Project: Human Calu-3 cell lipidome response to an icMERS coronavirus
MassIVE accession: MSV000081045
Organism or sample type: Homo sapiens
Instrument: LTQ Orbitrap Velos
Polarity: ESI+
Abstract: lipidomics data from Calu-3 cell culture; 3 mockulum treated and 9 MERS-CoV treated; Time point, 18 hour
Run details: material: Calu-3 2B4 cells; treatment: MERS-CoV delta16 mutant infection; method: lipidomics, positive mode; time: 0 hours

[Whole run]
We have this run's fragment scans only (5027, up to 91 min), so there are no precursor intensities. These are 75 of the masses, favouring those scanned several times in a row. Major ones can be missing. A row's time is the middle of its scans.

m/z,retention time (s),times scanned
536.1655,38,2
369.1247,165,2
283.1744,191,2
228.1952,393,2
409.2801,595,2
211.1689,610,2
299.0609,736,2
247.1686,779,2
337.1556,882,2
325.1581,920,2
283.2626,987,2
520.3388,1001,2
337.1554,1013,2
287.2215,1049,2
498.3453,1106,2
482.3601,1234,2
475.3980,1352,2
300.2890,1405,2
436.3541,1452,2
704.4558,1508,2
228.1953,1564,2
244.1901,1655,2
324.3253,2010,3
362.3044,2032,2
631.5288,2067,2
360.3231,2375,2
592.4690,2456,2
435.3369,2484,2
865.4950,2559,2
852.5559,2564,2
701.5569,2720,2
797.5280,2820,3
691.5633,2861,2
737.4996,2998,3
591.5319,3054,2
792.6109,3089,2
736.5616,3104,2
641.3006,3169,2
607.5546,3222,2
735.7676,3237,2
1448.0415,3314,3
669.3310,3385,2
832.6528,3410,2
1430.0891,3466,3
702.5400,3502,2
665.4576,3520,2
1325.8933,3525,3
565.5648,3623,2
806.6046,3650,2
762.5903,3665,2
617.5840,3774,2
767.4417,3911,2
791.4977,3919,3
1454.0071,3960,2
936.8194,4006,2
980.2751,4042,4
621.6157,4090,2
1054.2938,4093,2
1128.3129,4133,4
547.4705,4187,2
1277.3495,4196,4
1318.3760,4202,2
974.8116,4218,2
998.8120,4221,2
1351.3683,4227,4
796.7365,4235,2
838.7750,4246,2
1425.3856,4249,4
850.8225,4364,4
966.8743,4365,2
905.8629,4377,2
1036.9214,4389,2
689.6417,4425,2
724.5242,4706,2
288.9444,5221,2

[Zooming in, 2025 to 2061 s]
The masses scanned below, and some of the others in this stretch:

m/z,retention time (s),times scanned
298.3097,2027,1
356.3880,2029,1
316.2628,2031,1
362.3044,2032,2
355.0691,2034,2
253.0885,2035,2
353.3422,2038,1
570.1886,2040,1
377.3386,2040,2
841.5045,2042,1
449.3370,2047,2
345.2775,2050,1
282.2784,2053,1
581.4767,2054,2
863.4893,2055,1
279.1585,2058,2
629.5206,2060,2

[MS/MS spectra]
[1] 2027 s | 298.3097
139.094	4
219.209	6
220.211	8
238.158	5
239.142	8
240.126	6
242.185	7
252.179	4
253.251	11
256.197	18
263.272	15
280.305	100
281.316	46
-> Composition C19H40NO+; not identified further. Some main peaks are unassigned, so the spectrum may be mixed.

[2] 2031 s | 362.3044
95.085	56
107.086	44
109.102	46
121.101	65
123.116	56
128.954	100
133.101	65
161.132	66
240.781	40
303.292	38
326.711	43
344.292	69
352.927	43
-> Composition C23H40NO2+; not identified further. Confidence 0.97.
Peaks:
- 95.085 = C7H11+
- 107.086 = C8H11+
- 109.102 = C8H13+
- 121.101 = C9H13+
- 123.116 = C9H15+
- 133.101 = C10H13+
- 161.132 = C12H17+
- 303.292 = C21H37N+•
Structure candidates for C23H39NO2 [M+H]+, most likely first:
- CC1CC2N(C)C(=O)CCC2(C)C2CCC3(C)C(CCC3C(C)(C)O)C12 (0.08)
- CC1CC2C3CCC4N(C)C(=O)CCC4(C)C3CCC2(C)C1C(C)(C)O (0.07)
- CCC(C)(O)C1CCC2C3C(C)CC4NC(=O)CCC4(C)C3CCC21C (0.06)
- not listed (0.79)

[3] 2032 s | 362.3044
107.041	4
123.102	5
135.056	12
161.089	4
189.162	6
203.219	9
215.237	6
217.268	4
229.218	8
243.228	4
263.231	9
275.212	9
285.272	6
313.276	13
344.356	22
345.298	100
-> Tentative composition C23H40NO2+. Some main peaks are unassigned, so the spectrum may be mixed.

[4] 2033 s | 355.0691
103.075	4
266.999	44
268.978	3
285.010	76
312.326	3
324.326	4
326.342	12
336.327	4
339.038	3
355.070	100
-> Likely siloxane background ion. Confidence 0.95.

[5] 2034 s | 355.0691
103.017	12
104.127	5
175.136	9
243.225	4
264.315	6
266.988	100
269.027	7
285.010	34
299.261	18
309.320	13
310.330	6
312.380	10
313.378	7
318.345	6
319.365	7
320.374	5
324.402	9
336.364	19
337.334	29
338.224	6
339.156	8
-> Likely siloxane background ion. This scan alone may not settle the call. Confidence 0.93.

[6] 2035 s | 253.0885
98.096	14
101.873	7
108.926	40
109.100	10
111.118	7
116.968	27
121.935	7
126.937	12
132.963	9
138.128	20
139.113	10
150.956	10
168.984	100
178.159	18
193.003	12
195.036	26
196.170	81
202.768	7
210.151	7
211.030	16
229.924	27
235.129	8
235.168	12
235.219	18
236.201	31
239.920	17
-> Low-mass fragments fit 139.113 C9H15O+, 111.118 C8H15+.

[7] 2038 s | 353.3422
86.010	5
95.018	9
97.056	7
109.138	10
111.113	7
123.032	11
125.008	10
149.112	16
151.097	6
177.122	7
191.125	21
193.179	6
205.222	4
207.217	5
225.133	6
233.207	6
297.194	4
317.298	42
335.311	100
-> Tentative composition C23H45O2+. This scan alone may not settle the call. Some main peaks are unassigned, so the spectrum may be mixed.

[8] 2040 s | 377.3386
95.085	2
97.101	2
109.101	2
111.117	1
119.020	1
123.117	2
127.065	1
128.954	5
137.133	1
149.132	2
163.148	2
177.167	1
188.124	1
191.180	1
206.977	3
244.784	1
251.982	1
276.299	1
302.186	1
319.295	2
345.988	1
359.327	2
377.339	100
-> Low-mass fragments fit 163.148 C12H19+, 149.132 C11H17+, 137.133 C10H17+, 123.117 C9H15+, 111.117 C8H15+, 109.101 C8H13+, 97.101 C7H13+, 95.085 C7H11+.

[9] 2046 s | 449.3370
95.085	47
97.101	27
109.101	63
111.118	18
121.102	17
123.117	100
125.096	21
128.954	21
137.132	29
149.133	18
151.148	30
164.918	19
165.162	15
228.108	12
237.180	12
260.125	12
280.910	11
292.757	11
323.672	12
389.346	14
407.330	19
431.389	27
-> Tentative composition C26H45N2O4+. This scan alone may not settle the call. Confidence 0.71.
Peaks:
- 95.085 = C7H11+
- 97.101 = C7H13+
- 109.101 = C8H13+
- 111.118 = C8H15+
- 121.102 = C9H13+
- 123.117 = C9H15+
- 125.096 = C8H13O+
- 137.132 = C10H17+
- 149.133 = C11H17+
- 151.148 = C11H19+
- 237.180 = C10H25N2O4+

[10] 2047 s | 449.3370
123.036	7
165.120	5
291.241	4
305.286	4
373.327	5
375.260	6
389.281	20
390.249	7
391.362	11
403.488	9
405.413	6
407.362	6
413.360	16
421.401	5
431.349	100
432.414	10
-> Tentative composition C26H45N2O4+. This scan alone may not settle the call. Some main peaks are unassigned, so the spectrum may be mixed.

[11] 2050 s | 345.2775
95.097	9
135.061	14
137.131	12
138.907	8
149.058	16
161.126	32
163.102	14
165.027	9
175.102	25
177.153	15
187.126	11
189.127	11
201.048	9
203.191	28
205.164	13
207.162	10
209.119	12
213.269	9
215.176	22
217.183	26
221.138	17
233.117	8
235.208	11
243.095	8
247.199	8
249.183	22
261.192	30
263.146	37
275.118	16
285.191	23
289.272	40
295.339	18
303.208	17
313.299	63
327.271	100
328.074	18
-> Composition C23H37O2+; not identified further. This scan alone may not settle the call. Some main peaks are unassigned, so the spectrum may be mixed.

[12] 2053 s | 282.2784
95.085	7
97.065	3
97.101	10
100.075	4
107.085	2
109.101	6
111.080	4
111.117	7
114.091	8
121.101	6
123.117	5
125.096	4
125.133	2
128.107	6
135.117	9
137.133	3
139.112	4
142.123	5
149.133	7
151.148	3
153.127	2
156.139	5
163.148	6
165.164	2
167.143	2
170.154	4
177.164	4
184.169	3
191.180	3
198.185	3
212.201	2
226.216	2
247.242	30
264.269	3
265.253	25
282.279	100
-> A weak lead: FA 18:1 amide, C18H35NO, [M+H]+. Confidence 0.61.
Peaks:
- 95.085 = C7H11+
- 97.065 = C6H9O+
- 97.101 = C7H13+
- 100.075 = C5H10NO+
- 107.085 = C8H11+
- 109.101 = C8H13+
- 111.080 = C7H11O+
- 111.117 = C8H15+
- 114.091 = C6H12NO+
- 121.101 = C9H13+
- 123.117 = C9H15+
- 125.096 = C8H13O+
- 125.133 = C9H17+
- 128.107 = C7H14NO+
- 135.117 = C10H15+
- 137.133 = C10H17+
- 139.112 = C9H15O+
- 142.123 = C8H16NO+
- 149.133 = C11H17+
- 151.148 = C11H19+
- 153.127 = C10H17O+
- 156.139 = C9H18NO+
- 165.164 = C12H21+
- 167.143 = C11H19O+
- 170.154 = C10H20NO+
- 184.169 = C11H22NO+ (C7H14 lost)
- 198.185 = C12H24NO+ (C6H12 lost)
- 212.201 = C13H26NO+ (C5H10 lost)
- 226.216 = C14H28NO+ (C4H8 lost)
- 247.242 = C18H31+ (H2O + NH3 lost)
- 264.269 = C18H34N+ (H2O lost)
- 265.253 = C18H33O+ (NH3 lost)
- 282.279 = C18H36NO+ (precursor)

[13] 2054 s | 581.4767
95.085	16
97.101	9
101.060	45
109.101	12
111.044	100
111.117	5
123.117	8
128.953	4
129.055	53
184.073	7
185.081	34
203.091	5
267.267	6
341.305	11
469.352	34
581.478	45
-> Candidate ion formulas, none certain: C35H65O6+ 0.88. Under C35H65O6+: assigned ions: 469.352 C27H49O6+, 341.305 C21H41O3+, 267.267 C18H35O+, 203.091 C9H15O5+, 185.081 C9H13O4+, 129.055 C6H9O3+, 123.117 C9H15+, 111.117 C8H15+, 111.044 C6H7O2+, 109.101 C8H13+, 101.060 C5H9O2+, 97.101 C7H13+, 95.085 C7H11+.

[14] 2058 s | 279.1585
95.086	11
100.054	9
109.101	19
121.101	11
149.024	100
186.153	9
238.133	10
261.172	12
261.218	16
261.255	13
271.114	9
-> C16H23O4+; most likely C16H22O4 as [M+H]+. No structure assigned. Confidence 0.89. Class: Benzene and substituted derivatives. This scan alone may not settle the call.
Peaks:
- 95.086 = C7H11+
- 109.101 = C8H13+
- 121.101 = C9H13+
- 149.024 = C8H5O3+
Structure candidates for C16H22O4 [M+H]+, most likely first:
- Dibutyl phthalate, CCCCOC(=O)c1ccccc1C(=O)OCCCC (0.27)
- not listed (0.73)

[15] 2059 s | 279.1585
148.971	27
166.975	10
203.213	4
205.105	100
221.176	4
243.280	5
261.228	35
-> Composition C16H23O4+; not identified further. This scan alone may not settle the call. Some main peaks are unassigned, so the spectrum may be mixed.

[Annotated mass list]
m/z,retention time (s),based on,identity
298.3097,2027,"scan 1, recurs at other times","probably C19H40NO+ (the spectrum may be mixed) (perhaps background, or a peak's tail)"
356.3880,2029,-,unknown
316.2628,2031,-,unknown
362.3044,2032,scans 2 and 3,C23H40NO2+
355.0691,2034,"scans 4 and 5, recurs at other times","probably a siloxane background ion (perhaps background, or a peak's tail)"
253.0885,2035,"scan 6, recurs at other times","unknown (perhaps background, or a peak's tail)"
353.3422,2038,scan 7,tentatively C23H45O2+ (the spectrum may be mixed)
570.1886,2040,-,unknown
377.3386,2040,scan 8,unknown
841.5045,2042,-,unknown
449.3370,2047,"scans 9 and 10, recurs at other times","tentatively C26H45N2O4+ (perhaps background, or a peak's tail)"
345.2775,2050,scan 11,probably C23H37O2+ (the spectrum may be mixed)
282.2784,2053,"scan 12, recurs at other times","tentatively FA 18:1 amide, C18H35NO [M+H]+, usually a lab contaminant (perhaps background, or a peak's tail)"
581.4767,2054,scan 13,unknown
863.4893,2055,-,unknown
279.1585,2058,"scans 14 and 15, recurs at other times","probably C16H22O4 [M+H]+ (perhaps background, or a peak's tail)"
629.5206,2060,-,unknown